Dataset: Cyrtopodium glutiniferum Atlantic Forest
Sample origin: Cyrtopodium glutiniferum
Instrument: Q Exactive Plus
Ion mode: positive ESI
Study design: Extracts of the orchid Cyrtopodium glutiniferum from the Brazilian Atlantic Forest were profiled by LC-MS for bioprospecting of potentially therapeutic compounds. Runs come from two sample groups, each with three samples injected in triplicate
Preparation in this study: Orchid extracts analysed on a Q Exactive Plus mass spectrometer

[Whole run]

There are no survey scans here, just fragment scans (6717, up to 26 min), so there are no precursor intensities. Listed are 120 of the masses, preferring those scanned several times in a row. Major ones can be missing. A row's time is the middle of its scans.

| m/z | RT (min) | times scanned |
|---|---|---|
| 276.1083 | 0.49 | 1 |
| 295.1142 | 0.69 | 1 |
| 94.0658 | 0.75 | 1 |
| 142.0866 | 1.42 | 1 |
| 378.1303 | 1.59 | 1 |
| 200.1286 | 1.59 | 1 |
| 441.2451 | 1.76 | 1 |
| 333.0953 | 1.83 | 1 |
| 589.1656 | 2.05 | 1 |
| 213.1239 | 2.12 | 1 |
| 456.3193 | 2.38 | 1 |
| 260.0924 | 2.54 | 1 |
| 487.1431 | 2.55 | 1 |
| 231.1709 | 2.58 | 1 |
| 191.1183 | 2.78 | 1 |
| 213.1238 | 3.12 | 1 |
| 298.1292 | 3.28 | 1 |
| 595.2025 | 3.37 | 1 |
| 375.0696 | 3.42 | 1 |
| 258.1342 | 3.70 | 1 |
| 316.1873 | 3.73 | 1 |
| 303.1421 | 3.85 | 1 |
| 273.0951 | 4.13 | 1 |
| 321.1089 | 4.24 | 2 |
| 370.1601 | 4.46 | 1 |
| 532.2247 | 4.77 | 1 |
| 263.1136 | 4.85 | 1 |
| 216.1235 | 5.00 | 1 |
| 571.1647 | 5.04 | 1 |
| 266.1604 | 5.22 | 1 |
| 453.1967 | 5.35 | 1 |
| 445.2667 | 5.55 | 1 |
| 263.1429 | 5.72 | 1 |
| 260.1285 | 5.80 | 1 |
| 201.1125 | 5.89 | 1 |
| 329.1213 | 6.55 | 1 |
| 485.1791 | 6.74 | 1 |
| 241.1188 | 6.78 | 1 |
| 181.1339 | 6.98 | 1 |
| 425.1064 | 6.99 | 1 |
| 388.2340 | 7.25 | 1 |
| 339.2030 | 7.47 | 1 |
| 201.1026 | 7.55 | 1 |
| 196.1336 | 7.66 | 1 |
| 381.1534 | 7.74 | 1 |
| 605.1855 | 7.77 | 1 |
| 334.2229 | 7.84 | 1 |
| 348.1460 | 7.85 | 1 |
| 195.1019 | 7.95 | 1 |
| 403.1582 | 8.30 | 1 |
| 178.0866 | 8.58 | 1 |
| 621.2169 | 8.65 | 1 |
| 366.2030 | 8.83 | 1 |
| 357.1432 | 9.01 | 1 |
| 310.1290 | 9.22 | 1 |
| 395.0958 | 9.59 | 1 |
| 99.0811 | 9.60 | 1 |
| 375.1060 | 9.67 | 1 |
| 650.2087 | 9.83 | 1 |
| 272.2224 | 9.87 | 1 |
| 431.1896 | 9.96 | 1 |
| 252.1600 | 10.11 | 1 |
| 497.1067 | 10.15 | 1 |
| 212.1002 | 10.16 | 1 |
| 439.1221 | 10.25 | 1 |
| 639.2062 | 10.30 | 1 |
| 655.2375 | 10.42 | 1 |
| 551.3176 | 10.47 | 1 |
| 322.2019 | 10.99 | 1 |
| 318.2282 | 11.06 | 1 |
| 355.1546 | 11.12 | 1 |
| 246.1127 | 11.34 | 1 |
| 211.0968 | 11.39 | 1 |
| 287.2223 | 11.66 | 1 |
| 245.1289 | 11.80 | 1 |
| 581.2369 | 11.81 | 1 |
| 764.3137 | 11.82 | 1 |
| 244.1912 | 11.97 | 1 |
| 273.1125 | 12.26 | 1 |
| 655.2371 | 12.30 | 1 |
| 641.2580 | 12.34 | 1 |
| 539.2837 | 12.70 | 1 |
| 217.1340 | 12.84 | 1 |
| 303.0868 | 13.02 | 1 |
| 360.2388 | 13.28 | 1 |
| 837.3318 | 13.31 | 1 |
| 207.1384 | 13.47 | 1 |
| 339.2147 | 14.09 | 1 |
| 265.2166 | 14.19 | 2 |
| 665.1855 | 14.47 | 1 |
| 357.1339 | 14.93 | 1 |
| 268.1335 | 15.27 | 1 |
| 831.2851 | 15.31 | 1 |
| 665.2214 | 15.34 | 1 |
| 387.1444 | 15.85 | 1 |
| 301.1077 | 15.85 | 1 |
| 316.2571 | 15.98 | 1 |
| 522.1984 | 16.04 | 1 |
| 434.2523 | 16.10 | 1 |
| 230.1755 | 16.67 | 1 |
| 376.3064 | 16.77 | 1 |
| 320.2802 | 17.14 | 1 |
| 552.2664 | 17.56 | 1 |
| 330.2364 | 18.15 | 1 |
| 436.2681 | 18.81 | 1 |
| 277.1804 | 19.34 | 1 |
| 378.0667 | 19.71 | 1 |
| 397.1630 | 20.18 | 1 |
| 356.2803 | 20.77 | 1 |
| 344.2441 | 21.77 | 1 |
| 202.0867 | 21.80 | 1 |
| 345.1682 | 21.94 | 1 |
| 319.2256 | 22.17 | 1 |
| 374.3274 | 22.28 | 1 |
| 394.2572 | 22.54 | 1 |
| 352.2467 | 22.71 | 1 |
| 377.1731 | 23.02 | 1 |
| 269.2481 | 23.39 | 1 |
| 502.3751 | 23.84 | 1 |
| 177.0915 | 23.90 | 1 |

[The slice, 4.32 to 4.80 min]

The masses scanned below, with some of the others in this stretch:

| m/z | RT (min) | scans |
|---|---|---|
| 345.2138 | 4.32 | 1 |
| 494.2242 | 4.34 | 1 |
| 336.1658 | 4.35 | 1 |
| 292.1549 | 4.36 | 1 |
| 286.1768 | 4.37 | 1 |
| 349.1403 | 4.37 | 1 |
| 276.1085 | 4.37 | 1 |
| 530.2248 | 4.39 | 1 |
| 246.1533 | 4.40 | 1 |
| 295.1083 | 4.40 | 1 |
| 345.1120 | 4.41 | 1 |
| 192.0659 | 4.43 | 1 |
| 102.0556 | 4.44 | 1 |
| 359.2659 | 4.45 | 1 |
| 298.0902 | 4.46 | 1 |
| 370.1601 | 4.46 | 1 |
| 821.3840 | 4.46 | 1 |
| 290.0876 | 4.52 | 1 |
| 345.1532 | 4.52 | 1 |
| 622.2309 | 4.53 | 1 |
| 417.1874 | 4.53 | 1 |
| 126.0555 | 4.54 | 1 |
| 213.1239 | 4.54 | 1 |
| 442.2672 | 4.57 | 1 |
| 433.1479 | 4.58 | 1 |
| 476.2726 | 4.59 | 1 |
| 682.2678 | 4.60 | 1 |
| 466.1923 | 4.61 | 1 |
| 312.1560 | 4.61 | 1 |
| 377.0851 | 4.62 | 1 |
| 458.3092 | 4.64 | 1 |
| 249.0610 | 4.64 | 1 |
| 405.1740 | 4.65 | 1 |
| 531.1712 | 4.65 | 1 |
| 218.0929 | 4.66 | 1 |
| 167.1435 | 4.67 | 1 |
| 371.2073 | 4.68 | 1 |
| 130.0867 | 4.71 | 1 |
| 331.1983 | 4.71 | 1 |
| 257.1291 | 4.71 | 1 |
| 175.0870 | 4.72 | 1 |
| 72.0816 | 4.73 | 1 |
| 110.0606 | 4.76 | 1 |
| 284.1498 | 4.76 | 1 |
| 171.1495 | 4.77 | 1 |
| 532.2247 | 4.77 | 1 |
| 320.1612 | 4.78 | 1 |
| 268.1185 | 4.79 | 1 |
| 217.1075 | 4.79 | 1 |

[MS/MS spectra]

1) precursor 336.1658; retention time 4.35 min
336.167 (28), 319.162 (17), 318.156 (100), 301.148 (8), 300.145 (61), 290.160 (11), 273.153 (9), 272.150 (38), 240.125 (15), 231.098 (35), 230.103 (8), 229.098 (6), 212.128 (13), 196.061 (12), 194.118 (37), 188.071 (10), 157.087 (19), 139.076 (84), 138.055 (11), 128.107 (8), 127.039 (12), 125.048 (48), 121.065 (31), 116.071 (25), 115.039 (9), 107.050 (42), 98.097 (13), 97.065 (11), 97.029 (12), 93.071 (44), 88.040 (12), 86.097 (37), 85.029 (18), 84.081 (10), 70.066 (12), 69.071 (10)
C14H26NO8+; most likely C14H25NO8 as [M+H]+. No structure assigned.
Annotated peaks: 69.071 C5H9+ | 70.066 C4H8N+ | 84.081 C5H10N+ | 85.029 C4H5O2+ | 86.097 C5H12N+ | 88.040 C3H6NO2+ | 93.071 C7H9+ | 97.029 C5H5O2+ | 97.065 C6H9O+ | 98.097 C6H12N+ | 107.050 C7H7O+ | 115.039 C5H7O3+ | 116.071 C5H10NO2+ | 121.065 C8H9O+ | 125.048 C6H7NO2+• | 127.039 C6H7O3+ | 128.107 C7H14NO+ | 138.055 C7H8NO2+ | 139.076 C8H11O2+ | 157.087 C8H13O3+ | 188.071 C11H10NO2+ | 194.118 C11H16NO2+ | 230.103 C10H16NO5+ | 240.125 C12H18NO4+ | 272.150 C13H22NO5+ | 300.145 C14H22NO6+ | 318.156 C14H24NO7+ | 336.167 C14H26NO8+ (precursor)

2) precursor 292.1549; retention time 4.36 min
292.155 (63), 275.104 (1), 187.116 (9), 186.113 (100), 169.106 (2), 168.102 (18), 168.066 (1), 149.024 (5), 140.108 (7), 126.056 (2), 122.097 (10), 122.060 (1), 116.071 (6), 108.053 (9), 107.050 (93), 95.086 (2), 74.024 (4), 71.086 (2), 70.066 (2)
C16H22NO4+; most likely C16H21NO4 as [M+H]+. No structure assigned. Likely class: Carboxylic acids and derivatives.
Annotated peaks: 107.050 C7H7O+ | 116.071 C5H10NO2+ | 122.097 C8H12N+ | 140.108 C8H14NO+ | 149.024 C8H5O3+ | 168.102 C9H14NO2+ | 186.113 C9H16NO3+ | 292.155 C16H22NO4+ (precursor)

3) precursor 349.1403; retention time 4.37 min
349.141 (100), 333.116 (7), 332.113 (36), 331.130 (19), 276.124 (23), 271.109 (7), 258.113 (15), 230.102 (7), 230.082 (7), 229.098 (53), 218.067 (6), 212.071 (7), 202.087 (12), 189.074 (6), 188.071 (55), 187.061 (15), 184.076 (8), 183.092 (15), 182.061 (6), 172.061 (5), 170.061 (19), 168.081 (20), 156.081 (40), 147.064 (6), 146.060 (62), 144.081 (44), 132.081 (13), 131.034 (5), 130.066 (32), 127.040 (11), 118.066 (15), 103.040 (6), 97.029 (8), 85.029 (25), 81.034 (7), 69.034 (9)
C17H21N2O6+; most likely C17H20N2O6 as [M+H]+. No structure assigned.
Annotated peaks: 69.034 C4H5O+ | 81.034 C5H5O+ | 85.029 C4H5O2+ | 97.029 C5H5O2+ | 103.040 C4H7O3+ | 118.066 C8H8N+ | 127.040 C6H7O3+ | 130.066 C9H8N+ | 131.034 C5H7O4+ | 132.081 C9H10N+ | 144.081 C10H10N+ | 146.060 C9H8NO+ | 156.081 C11H10N+ | 168.081 C12H10N+ | 170.061 C11H8NO+ | 172.061 C7H10NO4+ | 182.061 C12H8NO+ | 183.092 C12H11N2+ | 184.076 C12H10NO+ | 187.061 C8H11O5+ | 188.071 C11H10NO2+ | 202.087 C12H12NO2+ | 212.071 C13H10NO2+ | 218.067 C8H12NO6+ | 229.098 C13H13N2O2+ | 230.082 C13H12NO3+ | 258.113 C15H16NO3+ | 271.109 C15H15N2O3+ | 276.124 C15H18NO4+ | 331.130 C17H19N2O5+ | 349.141 C17H21N2O6+ (precursor)

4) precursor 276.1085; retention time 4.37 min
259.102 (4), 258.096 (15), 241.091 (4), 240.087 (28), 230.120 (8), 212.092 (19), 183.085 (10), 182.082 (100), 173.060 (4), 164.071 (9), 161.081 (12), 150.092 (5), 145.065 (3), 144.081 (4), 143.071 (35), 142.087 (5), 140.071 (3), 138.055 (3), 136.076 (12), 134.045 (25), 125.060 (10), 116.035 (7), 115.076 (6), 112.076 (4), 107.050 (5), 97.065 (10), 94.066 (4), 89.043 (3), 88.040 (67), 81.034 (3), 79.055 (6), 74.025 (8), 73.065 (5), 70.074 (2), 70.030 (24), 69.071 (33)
Composition C11H18NO7+; not identified further. Likely class: Carboxylic acids and derivatives.
Annotated peaks: 69.071 C5H9+ | 70.030 C3H4NO+ | 73.065 C4H9O+ | 74.025 C2H4NO2+ | 79.055 C6H7+ | 88.040 C3H6NO2+ | 94.066 C6H8N+ | 97.065 C6H9O+ | 107.050 C7H7O+ | 115.076 C6H11O2+ | 116.035 C4H6NO3+ | 125.060 C7H9O2+ | 134.045 C4H8NO4+ | 136.076 C8H10NO+ | 142.087 C7H12NO2+ | 143.071 C7H11O3+ | 144.081 C10H10N+ | 150.092 C9H12NO+ | 161.081 C7H13O4+ | 164.071 C9H10NO2+ | 182.082 C9H12NO3+ | 212.092 C10H14NO4+

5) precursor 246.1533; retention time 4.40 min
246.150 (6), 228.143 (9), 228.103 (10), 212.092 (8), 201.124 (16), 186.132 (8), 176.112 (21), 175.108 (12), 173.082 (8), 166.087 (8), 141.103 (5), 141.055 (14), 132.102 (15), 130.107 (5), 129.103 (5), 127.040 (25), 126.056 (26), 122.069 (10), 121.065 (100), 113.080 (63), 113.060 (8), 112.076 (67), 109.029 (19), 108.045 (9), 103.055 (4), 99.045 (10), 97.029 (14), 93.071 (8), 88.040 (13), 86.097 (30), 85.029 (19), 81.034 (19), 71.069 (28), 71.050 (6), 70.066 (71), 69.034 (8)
Candidate ion formulas, none certain: C12H24NO2S+ 0.58. The first would be C12H23NO2S as [M+H]+. Assuming C12H24NO2S+: fragment formulas: 228.143 C12H22NOS+, 186.132 C10H20NS+, 176.112 C8H18NOS+, 132.102 C6H14NO2+, 126.056 C6H8NO2+, 121.065 C8H9O+, 113.060 C6H9O2+, 112.076 C6H10NO+, 109.029 C6H5O2+, 108.045 C6H6NO+, 99.045 C5H7O2+, 97.029 C5H5O2+, 93.071 C7H9+, 88.040 C3H6NO2+, 86.097 C5H12N+, 85.029 C4H5O2+, 81.034 C5H5O+, 71.050 C4H7O+, 70.066 C4H8N+, 69.034 C4H5O+.

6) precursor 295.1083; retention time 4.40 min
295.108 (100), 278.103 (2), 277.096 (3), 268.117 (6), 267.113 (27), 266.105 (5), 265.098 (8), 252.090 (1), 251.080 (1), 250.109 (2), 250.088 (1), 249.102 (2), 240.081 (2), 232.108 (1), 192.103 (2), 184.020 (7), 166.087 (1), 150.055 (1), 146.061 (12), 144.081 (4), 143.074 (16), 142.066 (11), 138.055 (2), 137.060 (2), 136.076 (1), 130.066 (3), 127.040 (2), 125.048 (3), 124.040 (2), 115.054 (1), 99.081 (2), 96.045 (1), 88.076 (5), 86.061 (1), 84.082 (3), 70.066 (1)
C17H15N2O3+; most likely C17H14N2O3 as [M+H]+. No structure assigned.
Annotated peaks: 124.040 C6H6NO2+ | 125.048 C6H7NO2+• | 127.040 C6H7O3+ | 130.066 C9H8N+ | 137.060 C8H9O2+ | 138.055 C7H8NO2+ | 142.066 C10H8N+ | 143.074 C10H9N+• | 144.081 C10H10N+ | 146.061 C9H8NO+ | 265.098 C16H13N2O2+ | 267.113 C16H15N2O2+ | 295.108 C17H15N2O3+ (precursor)

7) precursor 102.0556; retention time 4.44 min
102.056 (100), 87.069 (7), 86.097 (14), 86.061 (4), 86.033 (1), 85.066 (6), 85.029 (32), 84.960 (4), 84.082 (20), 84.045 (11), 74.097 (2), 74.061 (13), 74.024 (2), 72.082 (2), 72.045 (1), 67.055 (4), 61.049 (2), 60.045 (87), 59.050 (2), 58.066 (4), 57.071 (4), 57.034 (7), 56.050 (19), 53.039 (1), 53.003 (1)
Composition C4H8NO2+; not identified further.
Annotated peaks: 56.050 C3H6N+ | 57.034 C3H5O+ | 58.066 C3H8N+ | 60.045 C2H6NO+ | 74.061 C3H8NO+ | 84.045 C4H6NO+ | 85.029 C4H5O2+ | 102.056 C4H8NO2+ (precursor)

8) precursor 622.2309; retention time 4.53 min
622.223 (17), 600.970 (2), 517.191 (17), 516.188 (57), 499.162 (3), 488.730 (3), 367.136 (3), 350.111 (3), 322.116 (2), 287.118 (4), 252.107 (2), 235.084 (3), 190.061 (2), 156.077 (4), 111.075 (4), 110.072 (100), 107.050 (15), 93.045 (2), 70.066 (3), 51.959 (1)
Small ions: 110.072 C5H8N3+, 107.050 C7H7O+. Often a marker: 110.072 (histidine immonium); isomers are possible.

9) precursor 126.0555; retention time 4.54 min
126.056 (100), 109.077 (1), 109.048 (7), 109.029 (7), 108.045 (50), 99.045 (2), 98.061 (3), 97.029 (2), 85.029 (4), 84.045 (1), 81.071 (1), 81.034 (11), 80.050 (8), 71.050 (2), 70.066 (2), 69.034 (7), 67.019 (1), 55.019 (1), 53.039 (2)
Composition C6H8NO2+; not identified further.
Annotated peaks: 69.034 C4H5O+ | 71.050 C4H7O+ | 80.050 C5H6N+ | 81.034 C5H5O+ | 85.029 C4H5O2+ | 97.029 C5H5O2+ | 98.061 C5H8NO+ | 99.045 C5H7O2+ | 108.045 C6H6NO+ | 109.029 C6H5O2+ | 126.056 C6H8NO2+ (precursor)

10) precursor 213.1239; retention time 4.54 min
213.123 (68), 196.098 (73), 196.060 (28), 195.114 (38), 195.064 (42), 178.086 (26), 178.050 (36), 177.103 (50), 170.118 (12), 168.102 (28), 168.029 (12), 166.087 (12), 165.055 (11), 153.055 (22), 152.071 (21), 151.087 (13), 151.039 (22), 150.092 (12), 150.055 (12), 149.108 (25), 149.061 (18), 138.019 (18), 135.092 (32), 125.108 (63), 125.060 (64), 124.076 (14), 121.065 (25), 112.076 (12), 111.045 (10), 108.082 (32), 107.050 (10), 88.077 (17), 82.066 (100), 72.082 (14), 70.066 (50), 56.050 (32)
Composition C10H17N2O3+; not identified further.
Annotated peaks: 56.050 C3H6N+ | 70.066 C4H8N+ | 72.082 C4H10N+ | 82.066 C5H8N+ | 88.077 C4H10NO+ | 107.050 C7H7O+ | 108.082 C7H10N+ | 111.045 C6H7O2+ | 112.076 C6H10NO+ | 121.065 C8H9O+ | 124.076 C7H10NO+ | 125.060 C7H9O2+ | 125.108 C7H13N2+ | 135.092 C8H11N2+ | 149.061 C9H9O2+ | 149.108 C9H13N2+ | 150.055 C8H8NO2+ | 150.092 C9H12NO+ | 151.087 C8H11N2O+ | 152.071 C8H10NO2+ | 153.055 C8H9O3+ | 166.087 C9H12NO2+ | 168.102 C9H14NO2+ | 170.118 C9H16NO2+ | 177.103 C10H13N2O+ | 178.086 C10H12NO2+ | 195.114 C10H15N2O2+ | 196.098 C10H14NO3+ | 213.123 C10H17N2O3+ (precursor)

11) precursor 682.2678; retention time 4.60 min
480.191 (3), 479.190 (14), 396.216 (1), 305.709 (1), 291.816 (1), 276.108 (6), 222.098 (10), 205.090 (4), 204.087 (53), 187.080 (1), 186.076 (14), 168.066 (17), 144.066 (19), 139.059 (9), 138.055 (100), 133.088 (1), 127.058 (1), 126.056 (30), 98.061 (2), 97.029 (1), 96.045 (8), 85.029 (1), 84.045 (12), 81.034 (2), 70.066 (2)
Composition C27H44N3O17+; not identified further. Likely class: Organooxygen compounds.
Annotated peaks: 84.045 C4H6NO+ | 96.045 C5H6NO+ | 126.056 C6H8NO2+ | 138.055 C7H8NO2+ | 144.066 C6H10NO3+ | 168.066 C8H10NO3+ | 186.076 C8H12NO4+ | 204.087 C8H14NO5+ | 222.098 C8H16NO6+ | 479.190 C19H31N2O12+

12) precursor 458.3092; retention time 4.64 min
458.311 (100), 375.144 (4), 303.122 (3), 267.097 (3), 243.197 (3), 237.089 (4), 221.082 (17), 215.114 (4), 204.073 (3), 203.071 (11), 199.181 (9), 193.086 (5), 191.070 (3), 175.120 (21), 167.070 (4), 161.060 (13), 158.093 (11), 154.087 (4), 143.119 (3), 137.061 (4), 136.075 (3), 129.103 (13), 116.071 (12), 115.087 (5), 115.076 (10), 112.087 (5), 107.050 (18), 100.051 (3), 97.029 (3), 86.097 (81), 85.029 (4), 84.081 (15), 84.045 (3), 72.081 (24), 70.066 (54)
Small ions: 154.087 C8H12NO2+, 129.103 C6H13N2O+, 116.071 C5H10NO2+, 115.076 C6H11O2+, 112.087 C5H10N3+, 107.050 C7H7O+, 86.097 C5H12N+, 85.029 C4H5O2+, 84.081 C5H10N+, 72.081 C4H10N+, 70.066 C4H8N+. Often a marker: 86.097 (leucine or isoleucine immonium), 84.081 (lysine or pipecolate immonium), 70.066 (proline immonium); isomers are possible.

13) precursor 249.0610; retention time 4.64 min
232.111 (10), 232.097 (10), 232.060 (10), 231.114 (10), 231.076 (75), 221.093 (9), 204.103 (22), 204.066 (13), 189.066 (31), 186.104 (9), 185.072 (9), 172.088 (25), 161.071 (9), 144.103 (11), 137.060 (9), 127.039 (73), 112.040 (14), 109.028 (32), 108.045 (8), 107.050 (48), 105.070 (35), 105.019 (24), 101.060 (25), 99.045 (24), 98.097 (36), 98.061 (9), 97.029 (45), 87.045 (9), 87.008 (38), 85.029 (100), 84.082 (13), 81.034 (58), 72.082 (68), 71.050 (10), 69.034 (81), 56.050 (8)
Losses from the precursor: C6H10O5 to 87.008. Small ions: 127.039 C6H7O3+, 112.040 C5H6NO2+, 108.045 C6H6NO+, 105.019 C3H5O4+, 101.060 C5H9O2+, 99.045 C5H7O2+, 98.061 C5H8NO+, 87.045 C4H7O2+, 87.008 C3H3O3+, 85.029 C4H5O2+, 81.034 C5H5O+, 71.050 C4H7O+, 69.034 C4H5O+.

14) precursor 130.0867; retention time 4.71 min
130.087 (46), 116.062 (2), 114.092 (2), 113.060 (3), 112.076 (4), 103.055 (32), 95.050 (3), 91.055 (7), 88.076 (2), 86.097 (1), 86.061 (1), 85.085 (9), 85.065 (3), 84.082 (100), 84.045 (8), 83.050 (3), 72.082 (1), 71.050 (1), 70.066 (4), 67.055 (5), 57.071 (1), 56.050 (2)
C6H12NO2+; most likely C6H11NO2 as [M+H]+. No structure assigned.
Annotated peaks: 67.055 C5H7+ | 84.045 C4H6NO+ | 84.082 C5H10N+ | 130.087 C6H12NO2+ (precursor)

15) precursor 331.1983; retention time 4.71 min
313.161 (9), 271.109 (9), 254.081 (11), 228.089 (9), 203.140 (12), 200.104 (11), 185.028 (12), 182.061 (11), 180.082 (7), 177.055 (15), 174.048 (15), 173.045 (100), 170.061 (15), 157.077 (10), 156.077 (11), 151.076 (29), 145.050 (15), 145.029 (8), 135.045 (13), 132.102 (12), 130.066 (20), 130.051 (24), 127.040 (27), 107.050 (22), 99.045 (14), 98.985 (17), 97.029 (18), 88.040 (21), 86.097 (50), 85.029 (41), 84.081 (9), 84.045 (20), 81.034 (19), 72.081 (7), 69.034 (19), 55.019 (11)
Small ions: 132.102 C6H14NO2+, 130.066 C9H8N+, 130.051 C5H8NO3+, 127.040 C6H7O3+, 107.050 C7H7O+, 99.045 C5H7O2+, 97.029 C5H5O2+, 88.040 C3H6NO2+, 86.097 C5H12N+, 85.029 C4H5O2+, 84.081 C5H10N+, 84.045 C4H6NO+, 81.034 C5H5O+, 72.081 C4H10N+, 69.034 C4H5O+. Often a marker: 130.066 (indole methylene), 84.045 (glutamate or glutamine fragment); isomers are possible.

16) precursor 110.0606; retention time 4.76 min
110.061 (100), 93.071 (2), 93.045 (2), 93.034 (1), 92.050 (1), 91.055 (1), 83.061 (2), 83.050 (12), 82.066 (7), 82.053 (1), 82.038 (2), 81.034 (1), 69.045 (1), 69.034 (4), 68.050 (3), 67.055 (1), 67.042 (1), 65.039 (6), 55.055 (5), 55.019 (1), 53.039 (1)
Composition C6H8NO+; not identified further.
Annotated peaks: 53.039 C4H5+ | 55.019 C3H3O+ | 55.055 C4H7+ | 65.039 C5H5+ | 67.055 C5H7+ | 68.050 C4H6N+ | 69.034 C4H5O+ | 81.034 C5H5O+ | 82.066 C5H8N+ | 83.050 C5H7O+ | 92.050 C6H6N+ | 93.034 C6H5O+ | 110.061 C6H8NO+ (precursor)

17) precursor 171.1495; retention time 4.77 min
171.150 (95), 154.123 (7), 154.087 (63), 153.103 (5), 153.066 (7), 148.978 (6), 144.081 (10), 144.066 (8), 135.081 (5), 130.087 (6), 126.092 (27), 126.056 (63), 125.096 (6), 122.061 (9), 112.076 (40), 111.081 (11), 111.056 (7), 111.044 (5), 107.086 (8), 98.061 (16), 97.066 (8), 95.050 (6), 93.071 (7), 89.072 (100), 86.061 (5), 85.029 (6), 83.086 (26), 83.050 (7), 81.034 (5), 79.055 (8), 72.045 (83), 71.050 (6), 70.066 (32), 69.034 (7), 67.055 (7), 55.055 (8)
C9H19N2O+; most likely C9H18N2O as [M+H]+. No structure assigned.
Annotated peaks: 55.055 C4H7+ | 67.055 C5H7+ | 69.034 C4H5O+ | 70.066 C4H8N+ | 71.050 C4H7O+ | 72.045 C3H6NO+ | 79.055 C6H7+ | 81.034 C5H5O+ | 83.050 C5H7O+ | 83.086 C6H11+ | 86.061 C4H8NO+ | 89.072 C3H9N2O+ | 93.071 C7H9+ | 97.066 C6H9O+ | 98.061 C5H8NO+ | 107.086 C8H11+ | 111.081 C7H11O+ | 112.076 C6H10NO+ | 125.096 C8H13O+ | 126.092 C7H12NO+ | 154.123 C9H16NO+ | 171.150 C9H19N2O+ (precursor)
Structure candidates for C9H18N2O [M+H]+, most likely first: 3-Cyclohexyl-1,1-dimethylurea, CN(C)C(=O)NC1CCCCC1, p=19% | none of these, p=81%

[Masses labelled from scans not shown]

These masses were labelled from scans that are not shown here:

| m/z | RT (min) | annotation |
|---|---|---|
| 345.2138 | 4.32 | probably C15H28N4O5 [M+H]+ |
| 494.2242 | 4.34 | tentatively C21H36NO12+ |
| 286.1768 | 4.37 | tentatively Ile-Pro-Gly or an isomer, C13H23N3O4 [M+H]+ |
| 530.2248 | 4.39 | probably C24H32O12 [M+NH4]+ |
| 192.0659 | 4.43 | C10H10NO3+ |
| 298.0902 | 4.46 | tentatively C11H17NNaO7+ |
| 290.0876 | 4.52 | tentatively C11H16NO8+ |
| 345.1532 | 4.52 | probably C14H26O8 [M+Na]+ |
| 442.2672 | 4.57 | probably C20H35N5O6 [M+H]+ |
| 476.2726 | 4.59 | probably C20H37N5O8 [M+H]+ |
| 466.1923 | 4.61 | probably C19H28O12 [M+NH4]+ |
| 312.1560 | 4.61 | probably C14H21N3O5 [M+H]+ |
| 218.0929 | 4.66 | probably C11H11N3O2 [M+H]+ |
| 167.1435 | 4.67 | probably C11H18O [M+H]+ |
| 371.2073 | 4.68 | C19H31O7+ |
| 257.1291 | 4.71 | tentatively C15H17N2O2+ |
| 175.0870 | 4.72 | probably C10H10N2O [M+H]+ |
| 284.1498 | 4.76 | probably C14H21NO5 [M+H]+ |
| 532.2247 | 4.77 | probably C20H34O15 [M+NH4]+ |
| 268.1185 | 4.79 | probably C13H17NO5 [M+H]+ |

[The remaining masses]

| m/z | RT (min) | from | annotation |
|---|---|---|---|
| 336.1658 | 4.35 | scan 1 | probably C14H25NO8 [M+H]+ |
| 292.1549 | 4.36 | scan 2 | probably C16H21NO4 [M+H]+ |
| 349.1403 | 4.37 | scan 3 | probably C17H20N2O6 [M+H]+ |
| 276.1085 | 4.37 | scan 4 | C11H18NO7+ |
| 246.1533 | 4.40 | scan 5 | unlabelled |
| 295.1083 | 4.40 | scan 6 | probably C17H14N2O3 [M+H]+ |
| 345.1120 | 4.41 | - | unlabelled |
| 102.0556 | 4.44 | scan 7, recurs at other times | C4H8NO2+ (perhaps background, or a peak's tail) |
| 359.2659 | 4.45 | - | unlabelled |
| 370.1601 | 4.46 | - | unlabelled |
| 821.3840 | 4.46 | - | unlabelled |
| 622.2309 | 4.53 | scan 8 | unlabelled |
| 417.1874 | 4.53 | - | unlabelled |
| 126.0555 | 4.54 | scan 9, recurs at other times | C6H8NO2+ (perhaps background, or a peak's tail) |
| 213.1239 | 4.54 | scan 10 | C10H17N2O3+ |
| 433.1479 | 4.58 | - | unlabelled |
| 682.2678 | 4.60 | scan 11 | C27H44N3O17+ |
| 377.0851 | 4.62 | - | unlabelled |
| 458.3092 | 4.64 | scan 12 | unlabelled |
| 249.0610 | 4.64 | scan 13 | unlabelled |
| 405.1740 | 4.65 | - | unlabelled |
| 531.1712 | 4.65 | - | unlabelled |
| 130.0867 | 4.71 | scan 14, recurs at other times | probably C6H11NO2 [M+H]+ (perhaps background, or a peak's tail) |
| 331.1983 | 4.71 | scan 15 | unlabelled |
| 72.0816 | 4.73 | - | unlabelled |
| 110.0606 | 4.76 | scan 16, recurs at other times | C6H8NO+ (perhaps background, or a peak's tail) |
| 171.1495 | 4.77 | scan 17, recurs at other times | probably C9H18N2O [M+H]+ (perhaps background, or a peak's tail) |
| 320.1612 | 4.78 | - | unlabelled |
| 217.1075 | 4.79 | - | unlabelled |